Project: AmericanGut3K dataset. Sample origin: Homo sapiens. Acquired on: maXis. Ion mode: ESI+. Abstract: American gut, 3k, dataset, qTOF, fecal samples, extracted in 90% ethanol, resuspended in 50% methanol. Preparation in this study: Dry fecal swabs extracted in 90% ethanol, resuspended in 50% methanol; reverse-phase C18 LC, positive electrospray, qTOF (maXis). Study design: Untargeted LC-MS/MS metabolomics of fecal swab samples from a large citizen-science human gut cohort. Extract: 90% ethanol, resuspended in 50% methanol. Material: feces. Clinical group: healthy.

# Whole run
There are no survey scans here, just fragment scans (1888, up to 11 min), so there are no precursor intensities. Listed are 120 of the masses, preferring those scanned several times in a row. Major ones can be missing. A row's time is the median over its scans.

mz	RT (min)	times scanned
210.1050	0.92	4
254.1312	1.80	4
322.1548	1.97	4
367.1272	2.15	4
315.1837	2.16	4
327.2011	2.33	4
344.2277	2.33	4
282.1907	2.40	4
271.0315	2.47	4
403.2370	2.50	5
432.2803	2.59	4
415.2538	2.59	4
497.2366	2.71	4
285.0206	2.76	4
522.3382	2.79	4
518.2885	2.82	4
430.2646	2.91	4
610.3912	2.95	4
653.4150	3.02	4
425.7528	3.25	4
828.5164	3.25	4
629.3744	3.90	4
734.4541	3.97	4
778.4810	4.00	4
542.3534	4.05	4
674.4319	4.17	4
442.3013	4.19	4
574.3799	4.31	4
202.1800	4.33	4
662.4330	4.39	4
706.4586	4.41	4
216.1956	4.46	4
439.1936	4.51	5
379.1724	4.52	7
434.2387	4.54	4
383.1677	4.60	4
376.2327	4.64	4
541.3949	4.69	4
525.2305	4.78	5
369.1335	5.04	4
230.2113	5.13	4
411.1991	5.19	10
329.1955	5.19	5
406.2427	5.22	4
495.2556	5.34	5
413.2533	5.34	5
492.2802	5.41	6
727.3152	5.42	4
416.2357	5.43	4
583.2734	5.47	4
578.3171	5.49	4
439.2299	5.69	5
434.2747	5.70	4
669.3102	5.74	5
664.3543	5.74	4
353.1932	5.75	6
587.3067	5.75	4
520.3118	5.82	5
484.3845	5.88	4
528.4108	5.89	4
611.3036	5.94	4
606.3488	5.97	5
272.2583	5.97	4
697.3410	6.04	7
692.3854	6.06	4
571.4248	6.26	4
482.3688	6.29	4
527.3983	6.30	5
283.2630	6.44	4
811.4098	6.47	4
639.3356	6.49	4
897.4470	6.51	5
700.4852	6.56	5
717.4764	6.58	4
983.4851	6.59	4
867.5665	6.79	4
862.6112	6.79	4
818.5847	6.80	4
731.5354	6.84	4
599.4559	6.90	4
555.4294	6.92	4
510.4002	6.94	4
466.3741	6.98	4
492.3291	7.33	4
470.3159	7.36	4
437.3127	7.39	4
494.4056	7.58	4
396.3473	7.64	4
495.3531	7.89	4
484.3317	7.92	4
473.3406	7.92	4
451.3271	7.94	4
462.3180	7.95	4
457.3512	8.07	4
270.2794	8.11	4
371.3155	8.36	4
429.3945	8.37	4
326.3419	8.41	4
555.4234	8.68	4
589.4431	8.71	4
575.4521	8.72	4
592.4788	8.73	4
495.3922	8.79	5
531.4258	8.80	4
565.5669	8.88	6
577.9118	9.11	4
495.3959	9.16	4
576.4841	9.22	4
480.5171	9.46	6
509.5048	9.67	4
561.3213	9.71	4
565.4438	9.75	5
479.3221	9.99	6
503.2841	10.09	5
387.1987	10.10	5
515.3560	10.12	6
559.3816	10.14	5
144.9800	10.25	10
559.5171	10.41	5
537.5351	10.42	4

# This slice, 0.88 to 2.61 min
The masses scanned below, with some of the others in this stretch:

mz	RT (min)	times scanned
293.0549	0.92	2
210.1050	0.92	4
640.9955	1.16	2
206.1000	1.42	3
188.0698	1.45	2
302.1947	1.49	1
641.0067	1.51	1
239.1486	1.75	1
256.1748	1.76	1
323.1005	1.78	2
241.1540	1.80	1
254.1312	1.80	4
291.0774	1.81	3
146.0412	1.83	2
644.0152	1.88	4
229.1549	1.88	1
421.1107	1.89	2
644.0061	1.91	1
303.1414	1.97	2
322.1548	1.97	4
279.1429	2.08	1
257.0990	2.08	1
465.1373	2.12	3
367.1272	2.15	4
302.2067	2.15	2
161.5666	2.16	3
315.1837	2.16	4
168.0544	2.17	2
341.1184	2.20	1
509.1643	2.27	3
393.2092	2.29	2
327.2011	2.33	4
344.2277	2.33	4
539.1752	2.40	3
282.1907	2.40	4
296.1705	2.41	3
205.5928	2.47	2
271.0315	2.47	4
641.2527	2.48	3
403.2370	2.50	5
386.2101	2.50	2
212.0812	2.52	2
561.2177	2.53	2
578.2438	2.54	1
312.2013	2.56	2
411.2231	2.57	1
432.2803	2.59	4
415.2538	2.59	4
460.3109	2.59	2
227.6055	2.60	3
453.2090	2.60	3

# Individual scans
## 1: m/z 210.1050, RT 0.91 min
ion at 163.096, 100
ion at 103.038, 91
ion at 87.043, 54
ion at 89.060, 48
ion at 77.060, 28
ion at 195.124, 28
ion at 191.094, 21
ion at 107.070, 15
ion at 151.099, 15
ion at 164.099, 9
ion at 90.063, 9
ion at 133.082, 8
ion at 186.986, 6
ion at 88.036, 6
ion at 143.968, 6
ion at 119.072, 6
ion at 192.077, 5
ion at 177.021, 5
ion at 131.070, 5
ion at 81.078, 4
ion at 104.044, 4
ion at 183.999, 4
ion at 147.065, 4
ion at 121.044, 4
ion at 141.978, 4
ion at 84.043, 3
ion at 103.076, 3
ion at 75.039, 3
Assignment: No annotation.

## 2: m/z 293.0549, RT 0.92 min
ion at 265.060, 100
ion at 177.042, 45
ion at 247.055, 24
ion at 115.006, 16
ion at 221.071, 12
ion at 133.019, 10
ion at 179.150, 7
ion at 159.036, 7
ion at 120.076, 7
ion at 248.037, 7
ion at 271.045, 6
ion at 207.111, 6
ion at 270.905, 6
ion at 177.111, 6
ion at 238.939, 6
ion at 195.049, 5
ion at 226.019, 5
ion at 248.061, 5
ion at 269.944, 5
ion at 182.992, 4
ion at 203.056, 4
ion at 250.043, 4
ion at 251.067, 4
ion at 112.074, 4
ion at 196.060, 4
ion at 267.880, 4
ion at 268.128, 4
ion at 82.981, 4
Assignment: Best ion formula, uncertain: C16H9N2O4+. A better scan would help confirm this. (p = 0.79).
Annotated peaks:
- m/z 265.060 C15H9N2O3+ (loss of CO)
- m/z 221.071 C14H9N2O+ (loss of C2O3)

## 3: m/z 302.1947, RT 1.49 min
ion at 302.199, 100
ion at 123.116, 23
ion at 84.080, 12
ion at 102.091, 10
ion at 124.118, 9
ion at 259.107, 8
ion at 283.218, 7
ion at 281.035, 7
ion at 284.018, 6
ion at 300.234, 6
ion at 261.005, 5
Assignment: By mass alone: 123.116 C9H15+, 84.080 C5H10N+. Tentative formulas, best first: C15H28NO5+ 0.14.

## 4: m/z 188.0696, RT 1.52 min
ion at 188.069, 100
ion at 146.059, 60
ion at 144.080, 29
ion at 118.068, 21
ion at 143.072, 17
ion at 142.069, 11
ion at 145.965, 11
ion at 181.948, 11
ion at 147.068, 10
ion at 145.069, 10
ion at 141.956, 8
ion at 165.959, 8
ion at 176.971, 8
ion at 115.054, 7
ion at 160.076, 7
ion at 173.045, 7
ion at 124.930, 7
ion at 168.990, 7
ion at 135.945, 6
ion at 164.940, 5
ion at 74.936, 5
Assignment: Best ion formula, uncertain: C11H10NO2+.

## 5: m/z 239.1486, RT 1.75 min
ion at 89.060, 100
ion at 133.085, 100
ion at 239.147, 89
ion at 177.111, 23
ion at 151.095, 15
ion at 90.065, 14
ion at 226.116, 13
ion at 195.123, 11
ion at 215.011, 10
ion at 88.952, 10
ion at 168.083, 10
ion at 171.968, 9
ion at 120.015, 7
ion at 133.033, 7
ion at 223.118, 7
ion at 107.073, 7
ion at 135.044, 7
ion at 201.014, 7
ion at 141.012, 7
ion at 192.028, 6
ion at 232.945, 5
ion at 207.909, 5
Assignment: Likely pentaethylene glycol, OCCOCCOCCOCCOCCO (C10H22O6, [M+H]+). (p = 0.83). Class: Organooxygen compounds. A better scan would help confirm this.
Structure candidates for C10H22O6 [M+H]+, most likely first:
- pentaethylene glycol, OCCOCCOCCOCCOCCO: 0.83
- not listed: 0.17
Annotated peaks:
- m/z 239.147 precursor
- m/z 223.118 C9H19O6+ (loss of CH4)
- m/z 195.123 C8H19O5+ (loss of C2H4O)
- m/z 89.060 C4H9O2+ from *CCOCCO

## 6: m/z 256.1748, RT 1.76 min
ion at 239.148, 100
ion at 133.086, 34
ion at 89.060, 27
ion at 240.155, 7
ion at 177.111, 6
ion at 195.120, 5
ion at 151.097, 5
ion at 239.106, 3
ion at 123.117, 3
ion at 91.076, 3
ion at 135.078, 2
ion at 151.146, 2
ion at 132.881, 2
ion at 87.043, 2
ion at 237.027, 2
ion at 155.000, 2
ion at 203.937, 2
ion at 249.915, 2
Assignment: Appears at about the same time as scan 5, and the two masses fit one molecule, C10H22O6, as [M+H]+ there and [M+NH4]+ here. Likely pentaethylene glycol, OCCOCCOCCOCCOCCO (C10H22O6, [M+NH4]+). (p = 0.74). Class: Organooxygen compounds.
Structure candidates for C10H22O6 [M+NH4]+, most likely first:
- pentaethylene glycol, OCCOCCOCCOCCOCCO: 0.74
- not listed: 0.26
Annotated peaks:
- m/z 239.148 C10H23O6+ (loss of NH3)
- m/z 151.097 C6H15O4+ from *OCCOCCOCCO
- m/z 89.060 C4H9O2+ from *CCOCCO

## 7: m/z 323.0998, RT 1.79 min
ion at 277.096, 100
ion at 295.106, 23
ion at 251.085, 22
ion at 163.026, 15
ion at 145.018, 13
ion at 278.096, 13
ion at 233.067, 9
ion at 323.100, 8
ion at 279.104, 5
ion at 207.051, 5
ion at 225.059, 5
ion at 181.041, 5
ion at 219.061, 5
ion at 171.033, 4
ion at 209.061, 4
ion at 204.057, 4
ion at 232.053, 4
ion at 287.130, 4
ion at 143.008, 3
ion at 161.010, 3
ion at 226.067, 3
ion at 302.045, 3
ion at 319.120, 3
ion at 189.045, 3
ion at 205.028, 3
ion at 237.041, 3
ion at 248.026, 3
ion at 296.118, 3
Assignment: [M+H]+ of C11H19N2O7P; best candidate, uncertain: CC(C)(C)c1onc(OCP(=O)(O)O)c1CC(N)C(=O)O. A better scan would help confirm this. (p = 0.62).
Structure candidates for C11H19N2O7P [M+H]+, most likely first:
- CC(C)(C)c1onc(OCP(=O)(O)O)c1CC(N)C(=O)O: 0.62
- not listed: 0.38
Annotated peaks:
- m/z 323.100 precursor
- m/z 295.106 C10H20N2O6P+ (loss of CO)
- m/z 277.096 C10H18N2O5P+ (loss of CH2O2)
- m/z 233.067 C8H14N2O4P+ (loss of C3H6O3)
- m/z 163.026 C4H8N2O3P+

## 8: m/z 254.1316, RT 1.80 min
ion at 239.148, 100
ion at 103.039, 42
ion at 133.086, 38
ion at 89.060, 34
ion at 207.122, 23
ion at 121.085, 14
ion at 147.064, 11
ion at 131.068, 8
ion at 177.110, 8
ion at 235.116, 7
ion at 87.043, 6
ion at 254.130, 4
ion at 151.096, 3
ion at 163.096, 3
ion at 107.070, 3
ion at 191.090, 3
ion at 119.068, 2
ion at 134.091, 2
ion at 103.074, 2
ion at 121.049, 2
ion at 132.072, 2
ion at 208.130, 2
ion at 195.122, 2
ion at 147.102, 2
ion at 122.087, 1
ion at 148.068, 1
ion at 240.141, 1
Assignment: Not annotated.

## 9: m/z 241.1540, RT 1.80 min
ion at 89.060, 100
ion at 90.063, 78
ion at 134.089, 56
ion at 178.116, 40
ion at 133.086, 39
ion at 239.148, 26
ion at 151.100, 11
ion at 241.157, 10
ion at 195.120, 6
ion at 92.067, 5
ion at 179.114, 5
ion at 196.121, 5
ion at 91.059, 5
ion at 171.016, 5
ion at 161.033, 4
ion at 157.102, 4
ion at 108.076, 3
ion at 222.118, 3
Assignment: By mass alone: 89.060 C4H9O2+.

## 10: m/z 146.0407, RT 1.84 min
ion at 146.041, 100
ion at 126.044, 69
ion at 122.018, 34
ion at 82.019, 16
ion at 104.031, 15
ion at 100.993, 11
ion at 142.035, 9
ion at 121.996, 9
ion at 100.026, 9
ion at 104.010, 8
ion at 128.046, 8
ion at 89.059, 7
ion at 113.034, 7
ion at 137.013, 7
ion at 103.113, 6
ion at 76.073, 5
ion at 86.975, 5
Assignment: Mass differences fit C2H2O to 104.031.

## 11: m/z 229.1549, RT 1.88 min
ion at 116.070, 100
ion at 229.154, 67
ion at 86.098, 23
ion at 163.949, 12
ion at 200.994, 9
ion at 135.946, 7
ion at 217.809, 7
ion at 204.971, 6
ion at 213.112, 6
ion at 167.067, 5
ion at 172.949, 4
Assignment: Ion C11H21N2O3+, likely [M+H]+ of C11H20N2O3; structure open. (p = 0.93). Class: Carboxylic acids and derivatives. A better scan would help confirm this.
Structure candidates for C11H20N2O3 [M+H]+, most likely first:
- H-Ile-Pro-OH, CCC(C)C(N)C(=O)N1CCCC1C(=O)O: 0.16
- Leucylproline, CC(C)CC(N)C(=O)N1CCCC1C(=O)O: 0.12
- not listed: 0.72
Annotated peaks:
- m/z 229.154 precursor
- m/z 116.070 C5H10NO2+

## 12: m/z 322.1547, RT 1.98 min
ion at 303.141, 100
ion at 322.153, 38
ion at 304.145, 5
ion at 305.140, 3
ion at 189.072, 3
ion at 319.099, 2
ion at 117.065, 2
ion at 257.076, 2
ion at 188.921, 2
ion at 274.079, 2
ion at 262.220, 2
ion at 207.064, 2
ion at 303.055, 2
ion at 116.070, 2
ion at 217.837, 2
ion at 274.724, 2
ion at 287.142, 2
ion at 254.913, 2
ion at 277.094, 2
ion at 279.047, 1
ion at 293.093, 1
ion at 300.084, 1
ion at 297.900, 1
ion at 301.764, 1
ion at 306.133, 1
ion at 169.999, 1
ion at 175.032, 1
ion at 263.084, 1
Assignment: Best ion formula, uncertain: C19H20N3O2+. A better scan would help confirm this.

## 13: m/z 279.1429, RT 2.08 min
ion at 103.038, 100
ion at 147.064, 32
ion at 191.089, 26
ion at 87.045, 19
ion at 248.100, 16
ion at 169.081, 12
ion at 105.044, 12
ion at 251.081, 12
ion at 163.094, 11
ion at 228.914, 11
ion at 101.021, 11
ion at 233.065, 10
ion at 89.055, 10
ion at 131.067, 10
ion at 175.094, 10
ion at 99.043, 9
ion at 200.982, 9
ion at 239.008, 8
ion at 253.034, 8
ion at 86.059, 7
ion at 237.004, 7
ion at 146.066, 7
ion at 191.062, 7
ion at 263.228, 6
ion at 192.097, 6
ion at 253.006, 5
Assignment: Best ion formula, uncertain: C12H23O7+. (p = 0.62).
Annotated peaks:
- m/z 147.064 C6H11O4+
- m/z 103.038 C4H7O3+
- m/z 99.043 C5H7O2+

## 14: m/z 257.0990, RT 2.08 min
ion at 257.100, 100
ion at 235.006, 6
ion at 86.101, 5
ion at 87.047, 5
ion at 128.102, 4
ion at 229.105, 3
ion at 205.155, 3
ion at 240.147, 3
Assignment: Best ion formula, uncertain: C10H18NaO6+.

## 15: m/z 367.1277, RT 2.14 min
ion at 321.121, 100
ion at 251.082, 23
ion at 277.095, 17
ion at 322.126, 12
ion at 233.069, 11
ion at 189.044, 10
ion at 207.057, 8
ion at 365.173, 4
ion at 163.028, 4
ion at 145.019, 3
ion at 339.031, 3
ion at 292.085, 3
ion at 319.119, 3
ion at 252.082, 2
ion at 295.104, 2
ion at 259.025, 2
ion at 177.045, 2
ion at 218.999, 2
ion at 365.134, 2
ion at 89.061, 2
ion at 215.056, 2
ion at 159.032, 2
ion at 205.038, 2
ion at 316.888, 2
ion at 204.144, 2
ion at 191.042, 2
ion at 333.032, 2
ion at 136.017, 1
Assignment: Ion C20H19N2O5+, likely [M+H]+ of C20H18N2O5; structure open. A better scan would help confirm this. (p = 0.73).
Annotated peaks:
- m/z 321.121 C19H17N2O3+ (loss of CH2O2)
- m/z 277.095 C17H13N2O2+ (loss of C3H6O3)
- m/z 251.082 C15H11N2O2+
- m/z 233.069 C15H9N2O+

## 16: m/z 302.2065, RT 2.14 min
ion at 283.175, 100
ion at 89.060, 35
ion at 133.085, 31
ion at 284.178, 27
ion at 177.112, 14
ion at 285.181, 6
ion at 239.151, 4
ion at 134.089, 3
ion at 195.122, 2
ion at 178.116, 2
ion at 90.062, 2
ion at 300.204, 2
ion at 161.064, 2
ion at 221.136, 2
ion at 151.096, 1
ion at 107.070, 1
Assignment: Reads as magnesium adduct ion (MgC16H31O2Na+). (p = 0.53)

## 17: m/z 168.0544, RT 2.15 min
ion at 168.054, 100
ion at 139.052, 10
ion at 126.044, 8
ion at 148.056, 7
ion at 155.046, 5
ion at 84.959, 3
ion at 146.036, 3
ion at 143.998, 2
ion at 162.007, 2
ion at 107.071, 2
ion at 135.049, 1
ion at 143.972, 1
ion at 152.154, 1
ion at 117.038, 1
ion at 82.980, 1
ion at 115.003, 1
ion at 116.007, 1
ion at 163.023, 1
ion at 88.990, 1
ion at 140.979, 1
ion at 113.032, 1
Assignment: Mass differences fit C2H2O to 126.044. By mass alone: 107.071 C4H11O3+.

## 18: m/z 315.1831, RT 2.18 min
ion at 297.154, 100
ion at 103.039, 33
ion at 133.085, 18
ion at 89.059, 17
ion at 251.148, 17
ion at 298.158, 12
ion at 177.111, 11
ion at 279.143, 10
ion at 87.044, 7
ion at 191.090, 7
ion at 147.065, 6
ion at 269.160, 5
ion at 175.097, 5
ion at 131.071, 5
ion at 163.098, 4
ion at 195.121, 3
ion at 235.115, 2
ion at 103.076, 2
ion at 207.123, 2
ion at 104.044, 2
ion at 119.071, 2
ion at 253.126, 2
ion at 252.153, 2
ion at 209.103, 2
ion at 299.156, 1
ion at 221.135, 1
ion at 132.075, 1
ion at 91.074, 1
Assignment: Reads as magnesium adduct ion (MgC15H31O3S+). (p = 0.50)

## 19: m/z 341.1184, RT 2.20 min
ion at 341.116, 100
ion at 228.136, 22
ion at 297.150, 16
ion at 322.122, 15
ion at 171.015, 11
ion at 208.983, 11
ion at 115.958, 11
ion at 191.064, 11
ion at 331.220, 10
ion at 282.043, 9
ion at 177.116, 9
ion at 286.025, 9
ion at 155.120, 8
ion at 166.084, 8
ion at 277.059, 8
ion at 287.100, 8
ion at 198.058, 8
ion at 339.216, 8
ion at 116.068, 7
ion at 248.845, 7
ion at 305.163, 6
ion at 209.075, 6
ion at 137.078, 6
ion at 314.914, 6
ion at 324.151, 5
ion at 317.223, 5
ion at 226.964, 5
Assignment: Mass differences fit C3H9N to 282.043, C5H8O4 to 209.075.

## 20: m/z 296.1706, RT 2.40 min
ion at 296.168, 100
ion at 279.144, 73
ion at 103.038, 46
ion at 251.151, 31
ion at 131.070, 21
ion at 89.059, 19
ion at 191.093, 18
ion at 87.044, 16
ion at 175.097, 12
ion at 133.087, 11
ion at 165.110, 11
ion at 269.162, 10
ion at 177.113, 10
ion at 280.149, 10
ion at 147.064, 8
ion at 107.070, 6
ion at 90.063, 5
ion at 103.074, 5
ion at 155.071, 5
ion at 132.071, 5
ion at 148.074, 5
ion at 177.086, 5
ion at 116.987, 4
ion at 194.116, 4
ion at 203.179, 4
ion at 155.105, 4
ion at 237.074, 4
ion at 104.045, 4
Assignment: Ion formula C12H26NO7+; adduct and structure open. (p = 0.98).
Annotated peaks:
- m/z 296.168 precursor
- m/z 279.144 C12H23O7+ (loss of NH3)
- m/z 194.116 C11H16NO2+
- m/z 191.093 C11H13NO2+•
- m/z 175.097 C8H15O4+
- m/z 155.105 C9H15O2+
- m/z 155.071 C8H11O3+
- m/z 131.070 C6H11O3+
- m/z 107.070 C4H11O3+
- m/z 103.038 C4H7O3+
- m/z 89.059 C4H9O2+
- m/z 87.044 C4H7O2+

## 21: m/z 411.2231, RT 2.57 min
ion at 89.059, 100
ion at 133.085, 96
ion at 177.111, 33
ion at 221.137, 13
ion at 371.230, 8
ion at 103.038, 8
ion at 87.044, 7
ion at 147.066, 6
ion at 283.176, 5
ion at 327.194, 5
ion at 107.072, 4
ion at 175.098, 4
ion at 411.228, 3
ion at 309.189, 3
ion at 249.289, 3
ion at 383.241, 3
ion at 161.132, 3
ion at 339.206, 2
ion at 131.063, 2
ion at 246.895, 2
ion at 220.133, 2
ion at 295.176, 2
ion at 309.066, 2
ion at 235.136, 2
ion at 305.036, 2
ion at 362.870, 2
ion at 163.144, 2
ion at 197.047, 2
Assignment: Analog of Nonaethylene glycol (OCCOCCOCCOCCOCCOCCOCCOCCOCCO); mass difference -4.0313, -H4. Ion C18H35O10+, neutral C18H34O10. Probably four fewer hydrogens (two more double bonds or rings); the site is not known. The link is tentative.
Annotated peaks:
- m/z 309.189 C14H29O7+
- m/z 283.176 C12H27O7+
- m/z 221.137 C10H21O5+
- m/z 103.038 C4H7O3+
- m/z 89.059 C4H9O2+
- m/z 87.044 C4H7O2+

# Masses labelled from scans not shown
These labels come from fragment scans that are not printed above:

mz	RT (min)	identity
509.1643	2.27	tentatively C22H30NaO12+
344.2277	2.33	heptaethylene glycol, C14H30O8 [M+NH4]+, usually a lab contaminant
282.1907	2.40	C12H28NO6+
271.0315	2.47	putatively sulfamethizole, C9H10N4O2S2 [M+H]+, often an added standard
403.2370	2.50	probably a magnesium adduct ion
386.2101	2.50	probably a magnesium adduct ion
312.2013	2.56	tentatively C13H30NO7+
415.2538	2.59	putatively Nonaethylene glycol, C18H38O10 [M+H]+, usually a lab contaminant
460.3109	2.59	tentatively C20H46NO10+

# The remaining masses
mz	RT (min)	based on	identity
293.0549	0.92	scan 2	tentatively C16H9N2O4+
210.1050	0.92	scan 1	unlabelled
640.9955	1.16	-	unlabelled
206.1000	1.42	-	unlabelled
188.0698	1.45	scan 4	tentatively C11H10NO2+
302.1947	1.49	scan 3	unlabelled
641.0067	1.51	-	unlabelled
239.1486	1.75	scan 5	likely pentaethylene glycol, C10H22O6 [M+H]+, usually a lab contaminant
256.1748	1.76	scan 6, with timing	probably [M+NH4]+ of the molecule that gives 239.1486 (likely pentaethylene glycol), usually a lab contaminant
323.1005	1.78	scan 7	tentatively CC(C)(C)c1onc(OCP(=O)(O)O)c1CC(N)C(=O)O, C11H19N2O7P [M+H]+
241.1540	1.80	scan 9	unlabelled
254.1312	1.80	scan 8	unlabelled
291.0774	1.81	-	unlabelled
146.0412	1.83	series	probably a PEG-type polymer or detergent, one of a series 44.026 Da apart in neutral mass
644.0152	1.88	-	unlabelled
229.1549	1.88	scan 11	probably C11H20N2O3 [M+H]+
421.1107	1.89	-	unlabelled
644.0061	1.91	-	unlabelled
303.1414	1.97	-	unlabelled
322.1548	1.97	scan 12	tentatively C19H20N3O2+
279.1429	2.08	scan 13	tentatively C12H23O7+
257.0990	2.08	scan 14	tentatively C10H18NaO6+
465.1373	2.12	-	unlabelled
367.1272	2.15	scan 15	probably C20H18N2O5 [M+H]+
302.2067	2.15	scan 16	probably a magnesium adduct ion
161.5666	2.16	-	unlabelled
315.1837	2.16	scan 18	probably a magnesium adduct ion
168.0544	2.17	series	probably a PEG-type polymer or detergent, one of a series 44.026 Da apart in neutral mass
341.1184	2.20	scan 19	unlabelled
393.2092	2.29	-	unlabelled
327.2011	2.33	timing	probably [M+H]+ of the molecule that gives 344.2277 (heptaethylene glycol), usually a lab contaminant
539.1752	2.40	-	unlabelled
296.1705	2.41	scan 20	C12H26NO7+
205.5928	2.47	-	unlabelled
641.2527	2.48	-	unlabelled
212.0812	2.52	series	probably a PEG-type polymer or detergent, one of a series 44.026 Da apart in neutral mass
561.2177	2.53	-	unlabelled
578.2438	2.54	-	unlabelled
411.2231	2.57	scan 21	C18H35O10+
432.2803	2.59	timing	probably [M+NH4]+ of the molecule that gives 415.2538 (putatively Nonaethylene glycol), usually a lab contaminant
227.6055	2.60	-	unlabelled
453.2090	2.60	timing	probably [M+K]+ of the molecule that gives 415.2538 (putatively Nonaethylene glycol), usually a lab contaminant

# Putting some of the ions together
- At 1.75 min, 2 masses probably come from one molecule, likely pentaethylene glycol (C10H22O6), usually a lab contaminant: 239.1486 [M+H]+ and 256.1748 [M+NH4]+.
- At 2.33 min, 2 masses probably come from one molecule, heptaethylene glycol (C14H30O8), usually a lab contaminant: 344.2277 [M+NH4]+ and 327.2011 [M+H]+.
- At 2.59 min, 3 masses probably come from one molecule, putatively Nonaethylene glycol (C18H38O10), usually a lab contaminant: 415.2538 [M+H]+, 432.2803 [M+NH4]+ and 453.2090 [M+K]+.